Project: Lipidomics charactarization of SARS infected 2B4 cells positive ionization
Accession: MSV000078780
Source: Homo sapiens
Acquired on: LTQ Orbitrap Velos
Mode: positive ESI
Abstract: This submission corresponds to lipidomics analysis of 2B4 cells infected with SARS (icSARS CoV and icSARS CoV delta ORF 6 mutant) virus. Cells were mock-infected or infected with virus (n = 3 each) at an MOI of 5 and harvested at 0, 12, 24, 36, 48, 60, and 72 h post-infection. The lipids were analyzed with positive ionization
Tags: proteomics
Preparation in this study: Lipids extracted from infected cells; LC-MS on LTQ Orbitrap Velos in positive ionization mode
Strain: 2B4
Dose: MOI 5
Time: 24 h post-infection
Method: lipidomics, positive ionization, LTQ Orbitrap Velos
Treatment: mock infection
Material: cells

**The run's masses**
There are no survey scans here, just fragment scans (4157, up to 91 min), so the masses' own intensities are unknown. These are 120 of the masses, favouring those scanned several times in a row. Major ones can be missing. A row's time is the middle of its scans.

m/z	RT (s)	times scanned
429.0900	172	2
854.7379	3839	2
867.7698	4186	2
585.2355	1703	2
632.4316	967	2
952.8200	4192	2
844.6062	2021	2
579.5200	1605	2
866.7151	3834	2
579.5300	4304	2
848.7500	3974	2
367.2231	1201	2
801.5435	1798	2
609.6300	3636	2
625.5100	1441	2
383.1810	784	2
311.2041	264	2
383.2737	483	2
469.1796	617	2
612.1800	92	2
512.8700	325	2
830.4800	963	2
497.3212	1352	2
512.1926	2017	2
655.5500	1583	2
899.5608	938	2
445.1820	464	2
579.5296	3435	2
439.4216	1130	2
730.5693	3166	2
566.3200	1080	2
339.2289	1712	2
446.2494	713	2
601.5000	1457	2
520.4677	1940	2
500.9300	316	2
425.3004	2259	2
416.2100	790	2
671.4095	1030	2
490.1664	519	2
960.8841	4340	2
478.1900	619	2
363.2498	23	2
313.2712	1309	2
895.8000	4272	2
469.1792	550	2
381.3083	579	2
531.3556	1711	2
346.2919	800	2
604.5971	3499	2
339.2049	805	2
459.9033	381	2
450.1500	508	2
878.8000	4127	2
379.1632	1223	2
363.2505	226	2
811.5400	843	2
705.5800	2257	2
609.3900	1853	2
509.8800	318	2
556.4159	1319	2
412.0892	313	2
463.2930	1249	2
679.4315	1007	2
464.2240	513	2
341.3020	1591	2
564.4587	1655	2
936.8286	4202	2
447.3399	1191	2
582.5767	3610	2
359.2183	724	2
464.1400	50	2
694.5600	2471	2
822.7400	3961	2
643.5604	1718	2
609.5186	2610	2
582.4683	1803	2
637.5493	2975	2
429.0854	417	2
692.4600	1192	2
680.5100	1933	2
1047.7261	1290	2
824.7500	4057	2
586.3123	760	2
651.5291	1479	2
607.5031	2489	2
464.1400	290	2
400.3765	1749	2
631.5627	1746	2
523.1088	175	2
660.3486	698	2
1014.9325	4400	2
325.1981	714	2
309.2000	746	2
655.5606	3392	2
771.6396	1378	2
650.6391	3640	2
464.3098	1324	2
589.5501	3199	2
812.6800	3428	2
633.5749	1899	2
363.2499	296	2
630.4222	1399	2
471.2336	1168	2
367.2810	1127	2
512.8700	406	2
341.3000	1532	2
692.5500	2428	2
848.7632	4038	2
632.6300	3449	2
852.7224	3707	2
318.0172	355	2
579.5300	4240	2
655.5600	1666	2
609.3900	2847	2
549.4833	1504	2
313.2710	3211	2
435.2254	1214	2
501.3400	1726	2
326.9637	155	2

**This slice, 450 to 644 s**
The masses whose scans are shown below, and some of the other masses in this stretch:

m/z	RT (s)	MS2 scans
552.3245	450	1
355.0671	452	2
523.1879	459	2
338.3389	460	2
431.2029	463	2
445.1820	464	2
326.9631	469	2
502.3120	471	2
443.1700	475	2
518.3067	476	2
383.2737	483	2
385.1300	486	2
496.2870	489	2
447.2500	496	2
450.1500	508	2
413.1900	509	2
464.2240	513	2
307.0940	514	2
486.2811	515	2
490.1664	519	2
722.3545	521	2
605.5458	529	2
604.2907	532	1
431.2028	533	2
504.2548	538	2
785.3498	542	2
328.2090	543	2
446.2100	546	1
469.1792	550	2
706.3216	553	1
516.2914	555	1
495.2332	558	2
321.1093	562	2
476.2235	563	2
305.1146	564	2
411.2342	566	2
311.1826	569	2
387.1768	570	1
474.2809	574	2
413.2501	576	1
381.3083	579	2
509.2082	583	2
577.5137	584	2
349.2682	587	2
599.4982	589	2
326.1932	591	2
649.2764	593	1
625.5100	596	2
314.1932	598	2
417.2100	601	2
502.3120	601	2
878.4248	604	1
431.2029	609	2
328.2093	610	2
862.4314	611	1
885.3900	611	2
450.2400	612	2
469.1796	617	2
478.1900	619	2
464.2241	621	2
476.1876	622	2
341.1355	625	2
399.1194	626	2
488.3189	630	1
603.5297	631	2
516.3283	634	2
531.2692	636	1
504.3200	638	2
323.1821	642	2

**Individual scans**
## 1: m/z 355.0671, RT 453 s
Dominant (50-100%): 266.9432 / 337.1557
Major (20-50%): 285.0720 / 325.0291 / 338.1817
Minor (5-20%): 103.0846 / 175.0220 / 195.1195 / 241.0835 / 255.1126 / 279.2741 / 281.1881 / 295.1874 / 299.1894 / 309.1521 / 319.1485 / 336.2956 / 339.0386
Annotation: Likely siloxane background ion. A better scan would help confirm this.

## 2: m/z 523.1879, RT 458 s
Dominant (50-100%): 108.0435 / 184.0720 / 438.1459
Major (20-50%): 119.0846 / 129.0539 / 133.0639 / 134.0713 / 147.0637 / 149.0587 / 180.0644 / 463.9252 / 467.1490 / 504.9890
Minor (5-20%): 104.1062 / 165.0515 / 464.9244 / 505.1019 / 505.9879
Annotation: Small ions: 129.0539 C6H9O3+, 119.0846 C9H11+, 108.0435 C6H6NO+, 104.1062 C5H14NO+.

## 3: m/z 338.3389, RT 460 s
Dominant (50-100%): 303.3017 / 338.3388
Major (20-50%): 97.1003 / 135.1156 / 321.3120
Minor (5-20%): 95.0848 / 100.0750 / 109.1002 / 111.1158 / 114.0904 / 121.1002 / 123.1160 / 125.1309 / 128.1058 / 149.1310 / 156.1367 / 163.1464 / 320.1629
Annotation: C22H44NO+; most likely C22H43NO as [M+H]+. No structure assigned. Class: Fatty Acyls.
Annotated peaks: 338.3388 = precursor; 321.3120 = C22H41O+; 303.3017 = C22H39+; 163.1464 = C12H19+; 156.1367 = C9H18NO+; 149.1310 = C11H17+; 135.1156 = C10H15+; 128.1058 = C7H14NO+; 125.1309 = C9H17+; 123.1160 = C9H15+; 121.1002 = C9H13+; 114.0904 = C6H12NO+; 111.1158 = C8H15+; 109.1002 = C8H13+; 100.0750 = C5H10NO+; 97.1003 = C7H13+; 95.0848 = C7H11+

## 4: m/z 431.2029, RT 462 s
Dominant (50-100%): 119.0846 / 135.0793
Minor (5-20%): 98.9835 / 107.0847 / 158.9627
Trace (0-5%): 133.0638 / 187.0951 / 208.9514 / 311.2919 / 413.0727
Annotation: Composition C24H31O7+; not identified further.
Annotated peaks: 135.0793 = C9H11O+; 133.0638 = C9H9O+; 119.0846 = C9H11+; 107.0847 = C8H11+

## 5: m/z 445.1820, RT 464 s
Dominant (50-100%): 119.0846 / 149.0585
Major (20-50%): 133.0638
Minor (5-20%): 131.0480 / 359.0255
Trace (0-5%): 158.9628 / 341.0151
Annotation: C24H29O8+; most likely C24H28O8 as [M+H]+. No structure assigned.
Annotated peaks: 149.0585 = C9H9O2+; 133.0638 = C9H9O+; 131.0480 = C9H7O+; 119.0846 = C9H11+

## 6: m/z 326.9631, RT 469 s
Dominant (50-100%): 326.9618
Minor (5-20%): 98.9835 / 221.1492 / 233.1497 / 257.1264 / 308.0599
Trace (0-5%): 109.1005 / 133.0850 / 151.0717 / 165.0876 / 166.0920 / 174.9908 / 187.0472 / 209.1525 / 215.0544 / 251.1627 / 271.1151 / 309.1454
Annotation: Small ions: 109.1005 C8H13+.

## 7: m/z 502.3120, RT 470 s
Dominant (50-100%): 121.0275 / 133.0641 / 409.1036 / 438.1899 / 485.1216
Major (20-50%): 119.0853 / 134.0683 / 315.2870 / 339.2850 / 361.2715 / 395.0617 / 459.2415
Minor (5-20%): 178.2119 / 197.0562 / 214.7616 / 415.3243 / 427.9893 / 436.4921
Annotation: Tentative composition C29H44NO6+.

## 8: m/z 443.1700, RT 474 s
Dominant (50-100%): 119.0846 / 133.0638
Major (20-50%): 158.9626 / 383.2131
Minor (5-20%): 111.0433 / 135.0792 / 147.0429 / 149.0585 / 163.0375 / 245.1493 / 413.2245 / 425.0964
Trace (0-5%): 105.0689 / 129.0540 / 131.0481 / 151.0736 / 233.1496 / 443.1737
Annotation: Small ions: 135.0792 C9H11O+, 119.0846 C9H11+, 111.0433 C6H7O2+.

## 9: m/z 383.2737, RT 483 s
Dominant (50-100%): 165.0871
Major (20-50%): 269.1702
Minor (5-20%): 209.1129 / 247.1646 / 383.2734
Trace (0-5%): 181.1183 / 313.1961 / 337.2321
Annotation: Candidate ion formulas, none certain: C20H40NaO5+, score 0.17.

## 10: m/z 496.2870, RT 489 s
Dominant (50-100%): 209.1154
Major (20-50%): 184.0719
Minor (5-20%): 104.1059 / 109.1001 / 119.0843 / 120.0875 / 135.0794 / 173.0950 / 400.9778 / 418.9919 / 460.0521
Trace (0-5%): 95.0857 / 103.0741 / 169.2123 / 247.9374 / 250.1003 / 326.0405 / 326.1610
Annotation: Small ions: 135.0794 C9H11O+, 119.0843 C9H11+, 109.1001 C8H13+, 104.1059 C5H14NO+.

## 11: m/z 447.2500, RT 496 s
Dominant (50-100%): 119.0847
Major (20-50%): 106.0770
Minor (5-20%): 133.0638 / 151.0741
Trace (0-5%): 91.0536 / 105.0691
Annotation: Candidate ion formulas, none certain: C29H35O4+, score 0.85. Top candidate: [M+H]+ of C29H34O4. Assuming C29H35O4+: fragments: 151.0741 C9H11O2+, 133.0638 C9H9O+, 119.0847 C9H11+, 91.0536 C7H7+.

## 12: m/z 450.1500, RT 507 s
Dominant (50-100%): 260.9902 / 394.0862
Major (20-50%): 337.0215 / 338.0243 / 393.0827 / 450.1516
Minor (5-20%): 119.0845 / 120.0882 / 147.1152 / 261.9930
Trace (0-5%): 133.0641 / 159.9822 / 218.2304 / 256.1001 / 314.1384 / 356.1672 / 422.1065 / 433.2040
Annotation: Small ions: 147.1152 C11H15+, 119.0845 C9H11+.

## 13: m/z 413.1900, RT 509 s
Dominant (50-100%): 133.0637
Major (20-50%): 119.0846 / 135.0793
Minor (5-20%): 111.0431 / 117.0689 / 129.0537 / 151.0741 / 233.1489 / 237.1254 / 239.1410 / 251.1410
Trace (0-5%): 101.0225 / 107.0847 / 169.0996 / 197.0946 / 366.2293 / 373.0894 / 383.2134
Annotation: Small ions: 135.0793 C9H11O+, 129.0537 C6H9O3+, 119.0846 C9H11+, 117.0689 C9H9+, 111.0431 C6H7O2+. Candidate ion formulas, none certain: C22H30NaO6+, score 0.16.

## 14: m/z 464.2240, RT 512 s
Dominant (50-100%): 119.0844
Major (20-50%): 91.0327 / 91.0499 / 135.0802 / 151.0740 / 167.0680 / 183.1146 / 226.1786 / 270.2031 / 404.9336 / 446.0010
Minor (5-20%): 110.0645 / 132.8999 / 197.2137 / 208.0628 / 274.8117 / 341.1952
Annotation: Tentative composition C24H34NO8+.
Annotated peaks: 341.1952 = C21H27NO3+•; 270.2031 = C15H28NO3+; 226.1786 = C13H24NO2+; 183.1146 = C14H15+; 151.0740 = C9H11O2+; 135.0802 = C9H11O+; 119.0844 = C9H11+

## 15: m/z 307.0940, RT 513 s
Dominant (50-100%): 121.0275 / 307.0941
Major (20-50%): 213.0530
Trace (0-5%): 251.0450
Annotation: C19H15O4+; most likely C19H14O4 as [M+H]+. No structure assigned. Class: Benzene and substituted derivatives.
Annotated peaks: 307.0941 = precursor; 213.0530 = C13H9O3+; 121.0275 = C7H5O2+
Candidates for C19H14O4 [M+H]+, with the chance of each: O=C(c1ccc(O)cc1)c1ccc(O)cc1-c1ccc(O)cc1: 0.16; [4-(4-hydroxyphenoxy)phenyl]-(4-hydroxyphenyl)methanone, O=C(c1ccc(O)cc1)c1ccc(Oc2ccc(O)cc2)cc1: 0.04; not listed: 0.80

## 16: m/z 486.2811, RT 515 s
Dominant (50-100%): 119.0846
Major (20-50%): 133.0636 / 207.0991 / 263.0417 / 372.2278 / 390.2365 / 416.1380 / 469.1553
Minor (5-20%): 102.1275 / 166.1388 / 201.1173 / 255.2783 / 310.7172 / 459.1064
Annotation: Small ions: 119.0846 C9H11+, 102.1275 C6H16N+.

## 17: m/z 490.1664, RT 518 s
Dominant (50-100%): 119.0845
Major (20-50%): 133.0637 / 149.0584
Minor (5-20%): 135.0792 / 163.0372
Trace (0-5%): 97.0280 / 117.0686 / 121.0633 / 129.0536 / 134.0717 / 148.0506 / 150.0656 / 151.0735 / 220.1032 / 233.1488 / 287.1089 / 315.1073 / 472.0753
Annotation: Small ions: 135.0792 C9H11O+, 119.0845 C9H11+.

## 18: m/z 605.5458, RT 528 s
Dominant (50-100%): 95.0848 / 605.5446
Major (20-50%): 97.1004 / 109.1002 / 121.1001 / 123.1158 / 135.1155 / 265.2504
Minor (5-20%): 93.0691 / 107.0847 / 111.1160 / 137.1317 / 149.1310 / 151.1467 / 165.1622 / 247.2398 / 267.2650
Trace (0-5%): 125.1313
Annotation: Composition C39H73O4+; not identified further. Class: Glycerolipids.
Annotated peaks: 605.5446 = precursor; 265.2504 = C18H33O+; 247.2398 = C18H31+; 165.1622 = C12H21+; 151.1467 = C11H19+; 149.1310 = C11H17+; 137.1317 = C10H17+; 135.1155 = C10H15+; 125.1313 = C9H17+; 123.1158 = C9H15+; 121.1001 = C9H13+; 111.1160 = C8H15+; 109.1002 = C8H13+; 107.0847 = C8H11+; 97.1004 = C7H13+; 95.0848 = C7H11+; 93.0691 = C7H9+

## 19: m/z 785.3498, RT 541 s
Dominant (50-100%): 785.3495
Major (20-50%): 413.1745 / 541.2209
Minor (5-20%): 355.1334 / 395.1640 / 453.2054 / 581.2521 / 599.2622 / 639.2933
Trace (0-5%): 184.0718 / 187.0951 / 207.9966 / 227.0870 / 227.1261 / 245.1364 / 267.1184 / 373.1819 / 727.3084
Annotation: C36H58NaO17+; most likely C36H58O17 as [M+Na]+. No structure assigned. Class: Carboxylic acids and derivatives.
Annotated peaks: 785.3495 = precursor; 639.2933 = C30H48NaO13+; 599.2622 = C27H44NaO13+; 581.2521 = C27H42NaO12+; 541.2209 = C24H38NaO12+; 453.2054 = C21H34NaO9+; 413.1745 = C18H30NaO9+; 395.1640 = C18H28NaO8+; 355.1334 = C15H24NaO8+; 267.1184 = C12H20NaO5+; 245.1364 = C12H21O5+; 227.1261 = C12H19O4+; 227.0870 = C9H16NaO5+; 187.0951 = C9H15O4+

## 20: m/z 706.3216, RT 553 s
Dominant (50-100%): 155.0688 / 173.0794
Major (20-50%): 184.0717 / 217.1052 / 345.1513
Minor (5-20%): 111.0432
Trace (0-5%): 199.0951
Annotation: C32H52NO16+; most likely C32H48O16 as [M+NH4]+. No structure assigned.
Annotated peaks: 345.1513 = C16H25O8+; 217.1052 = C10H17O5+; 173.0794 = C8H13O4+; 155.0688 = C8H11O3+; 111.0432 = C6H7O2+
Candidates for C32H48O16 [M+NH4]+, with the chance of each: O=C1CCCCC(=O)OCCOC(=O)CCCCC(=O)OCCOC(=O)CCCCC(=O)OCCOC(=O)CCCCC(=O)OCCO1 (in silico): 0.16; CC1CC(=O)OC(C)CC(=O)OC(C)CC(=O)OC(C)CC(=O)OC(C)CC(=O)OC(C)CC(=O)OC(C)CC(=O)OC(C)CC(=O)O1: 0.03; not listed: 0.81

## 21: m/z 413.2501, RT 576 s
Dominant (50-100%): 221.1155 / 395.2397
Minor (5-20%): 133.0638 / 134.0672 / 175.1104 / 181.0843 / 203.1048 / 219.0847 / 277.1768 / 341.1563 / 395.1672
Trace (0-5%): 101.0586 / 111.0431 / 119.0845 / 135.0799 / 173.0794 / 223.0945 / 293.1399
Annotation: Tentative composition C22H37O7+.
Annotated peaks: 395.2397 = C22H35O6+; 341.1563 = C17H25O7+; 277.1768 = C17H25O3+; 223.0945 = C12H15O4+; 221.1155 = C13H17O3+; 219.0847 = C9H15O6+; 203.1048 = C13H15O2+; 181.0843 = C10H13O3+; 175.1104 = C12H15O+; 173.0794 = C8H13O4+; 133.0638 = C9H9O+

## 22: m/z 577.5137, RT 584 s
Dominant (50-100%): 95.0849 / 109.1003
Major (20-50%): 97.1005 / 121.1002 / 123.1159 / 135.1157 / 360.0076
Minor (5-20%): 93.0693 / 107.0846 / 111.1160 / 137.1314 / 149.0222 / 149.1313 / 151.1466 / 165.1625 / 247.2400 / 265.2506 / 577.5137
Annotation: Composition C37H69O4+; not identified further. Class: Glycerolipids.
Annotated peaks: 577.5137 = precursor; 265.2506 = C18H33O+; 247.2400 = C18H31+; 165.1625 = C12H21+; 151.1466 = C11H19+; 149.1313 = C11H17+; 137.1314 = C10H17+; 135.1157 = C10H15+; 123.1159 = C9H15+; 121.1002 = C9H13+; 111.1160 = C8H15+; 109.1003 = C8H13+; 107.0846 = C8H11+; 97.1005 = C7H13+; 95.0849 = C7H11+; 93.0693 = C7H9+

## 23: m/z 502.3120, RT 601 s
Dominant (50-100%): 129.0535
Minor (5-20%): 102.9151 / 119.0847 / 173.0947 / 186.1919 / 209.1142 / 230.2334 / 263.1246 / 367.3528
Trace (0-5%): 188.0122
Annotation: C29H44NO6+; most likely C29H40O6 as [M+NH4]+. No structure assigned. Class: Benzene and substituted derivatives.
Annotated peaks: 263.1246 = C15H19O4+; 173.0947 = C12H13O+; 129.0535 = C6H9O3+; 119.0847 = C9H11+

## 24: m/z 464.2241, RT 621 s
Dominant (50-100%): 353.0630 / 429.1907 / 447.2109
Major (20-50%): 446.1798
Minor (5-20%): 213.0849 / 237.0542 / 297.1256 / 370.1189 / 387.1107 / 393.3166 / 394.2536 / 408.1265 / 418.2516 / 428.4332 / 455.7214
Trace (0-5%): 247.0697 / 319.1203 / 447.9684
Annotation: Tentative composition C24H34NO8+. This ion alone may not settle the call. Some main peaks are unassigned, so the spectrum may be mixed.

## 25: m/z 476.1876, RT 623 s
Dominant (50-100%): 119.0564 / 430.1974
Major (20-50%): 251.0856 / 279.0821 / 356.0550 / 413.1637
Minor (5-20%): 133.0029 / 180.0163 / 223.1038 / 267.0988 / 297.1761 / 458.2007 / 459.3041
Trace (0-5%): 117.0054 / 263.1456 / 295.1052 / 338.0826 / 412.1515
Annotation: Tentative composition C24H30NO9+. A better scan would help confirm this.

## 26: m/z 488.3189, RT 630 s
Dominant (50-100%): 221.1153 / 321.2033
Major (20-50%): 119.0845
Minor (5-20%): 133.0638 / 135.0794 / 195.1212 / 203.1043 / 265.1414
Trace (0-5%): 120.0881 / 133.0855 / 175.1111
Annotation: Small ions: 135.0794 C9H11O+, 119.0845 C9H11+.

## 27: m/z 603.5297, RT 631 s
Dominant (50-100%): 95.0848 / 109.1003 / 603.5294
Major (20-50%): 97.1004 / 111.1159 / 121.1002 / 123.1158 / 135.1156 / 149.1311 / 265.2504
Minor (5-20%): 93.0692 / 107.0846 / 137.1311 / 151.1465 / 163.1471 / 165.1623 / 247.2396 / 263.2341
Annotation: C39H71O4+; most likely C39H72O5 as [M+H-H2O]+. No structure assigned. Class: Glycerolipids.
Annotated peaks: 603.5294 = precursor; 265.2504 = C18H33O+; 263.2341 = C18H31O+; 247.2396 = C18H31+; 165.1623 = C12H21+; 163.1471 = C12H19+; 151.1465 = C11H19+; 149.1311 = C11H17+; 137.1311 = C10H17+; 135.1156 = C10H15+; 123.1158 = C9H15+; 121.1002 = C9H13+; 111.1159 = C8H15+; 109.1003 = C8H13+; 107.0846 = C8H11+; 97.1004 = C7H13+; 95.0848 = C7H11+; 93.0692 = C7H9+

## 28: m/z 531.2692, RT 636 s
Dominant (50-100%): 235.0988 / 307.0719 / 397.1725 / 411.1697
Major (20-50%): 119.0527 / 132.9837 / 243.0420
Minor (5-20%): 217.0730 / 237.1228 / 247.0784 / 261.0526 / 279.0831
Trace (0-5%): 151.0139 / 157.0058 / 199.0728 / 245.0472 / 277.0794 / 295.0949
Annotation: Tentative composition C33H39O6+. This ion alone may not settle the call. Some main peaks are unassigned, so the spectrum may be mixed.

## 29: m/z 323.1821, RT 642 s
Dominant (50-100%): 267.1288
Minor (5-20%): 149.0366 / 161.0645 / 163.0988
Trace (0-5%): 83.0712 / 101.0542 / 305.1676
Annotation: Tentative composition C18H27O5+. A better scan would help confirm this. Some main peaks are unassigned, so the spectrum may be mixed.

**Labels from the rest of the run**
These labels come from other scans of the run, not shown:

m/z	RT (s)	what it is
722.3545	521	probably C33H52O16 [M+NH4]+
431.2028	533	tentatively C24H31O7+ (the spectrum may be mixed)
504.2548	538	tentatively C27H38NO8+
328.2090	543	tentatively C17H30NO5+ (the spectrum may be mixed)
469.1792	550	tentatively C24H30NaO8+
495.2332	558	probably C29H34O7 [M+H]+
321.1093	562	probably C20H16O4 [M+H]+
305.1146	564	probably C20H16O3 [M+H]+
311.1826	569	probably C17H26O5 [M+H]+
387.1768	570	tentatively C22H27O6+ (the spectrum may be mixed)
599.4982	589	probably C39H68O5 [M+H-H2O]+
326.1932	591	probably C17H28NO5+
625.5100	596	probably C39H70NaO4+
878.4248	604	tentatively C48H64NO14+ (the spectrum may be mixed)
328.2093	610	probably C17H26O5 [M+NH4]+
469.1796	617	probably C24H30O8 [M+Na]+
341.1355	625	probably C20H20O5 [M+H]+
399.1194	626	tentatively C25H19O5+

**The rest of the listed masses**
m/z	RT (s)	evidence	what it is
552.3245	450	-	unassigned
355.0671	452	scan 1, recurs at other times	probably a siloxane background ion (perhaps background, or a peak's tail)
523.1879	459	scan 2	unassigned
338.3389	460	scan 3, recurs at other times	probably C22H43NO [M+H]+ (perhaps background, or a peak's tail)
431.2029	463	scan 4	C24H31O7+
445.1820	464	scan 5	probably C24H28O8 [M+H]+
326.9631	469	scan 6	unassigned
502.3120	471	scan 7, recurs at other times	tentatively C29H44NO6+ (perhaps background, or a peak's tail)
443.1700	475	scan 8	unassigned
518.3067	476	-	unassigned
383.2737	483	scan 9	unassigned
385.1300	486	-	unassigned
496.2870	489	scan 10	unassigned
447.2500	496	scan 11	unassigned
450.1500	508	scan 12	unassigned
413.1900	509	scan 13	unassigned
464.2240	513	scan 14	tentatively C24H34NO8+
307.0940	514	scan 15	probably C19H14O4 [M+H]+
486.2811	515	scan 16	unassigned
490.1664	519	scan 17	unassigned
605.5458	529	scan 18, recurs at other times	C39H73O4+ (perhaps background, or a peak's tail)
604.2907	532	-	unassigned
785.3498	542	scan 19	probably C36H58O17 [M+Na]+
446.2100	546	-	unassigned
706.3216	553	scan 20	probably C32H48O16 [M+NH4]+
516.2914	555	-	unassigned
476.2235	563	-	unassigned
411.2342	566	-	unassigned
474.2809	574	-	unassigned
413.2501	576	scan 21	tentatively C22H37O7+
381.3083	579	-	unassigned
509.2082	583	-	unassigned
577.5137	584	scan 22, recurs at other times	C37H69O4+ (perhaps background, or a peak's tail)
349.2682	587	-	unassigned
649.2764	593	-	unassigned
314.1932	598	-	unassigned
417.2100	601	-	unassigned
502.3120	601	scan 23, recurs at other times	probably C29H40O6 [M+NH4]+ (perhaps background, or a peak's tail)
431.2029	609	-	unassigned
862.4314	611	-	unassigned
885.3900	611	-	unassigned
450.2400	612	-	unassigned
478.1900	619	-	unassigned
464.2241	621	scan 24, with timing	probably [M+NH4]+ of the molecule that gives 469.1796 (C24H30O8)
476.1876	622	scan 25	tentatively C24H30NO9+
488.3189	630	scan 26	unassigned
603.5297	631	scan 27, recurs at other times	probably C39H72O5 [M+H-H2O]+ (perhaps background, or a peak's tail)
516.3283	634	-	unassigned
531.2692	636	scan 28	tentatively C33H39O6+ (the spectrum may be mixed)
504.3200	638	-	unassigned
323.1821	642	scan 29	tentatively C18H27O5+ (the spectrum may be mixed)

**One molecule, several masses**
- At 617 s, 2 masses probably come from one molecule, C24H30O8: 469.1796 [M+Na]+ and 464.2241 [M+NH4]+.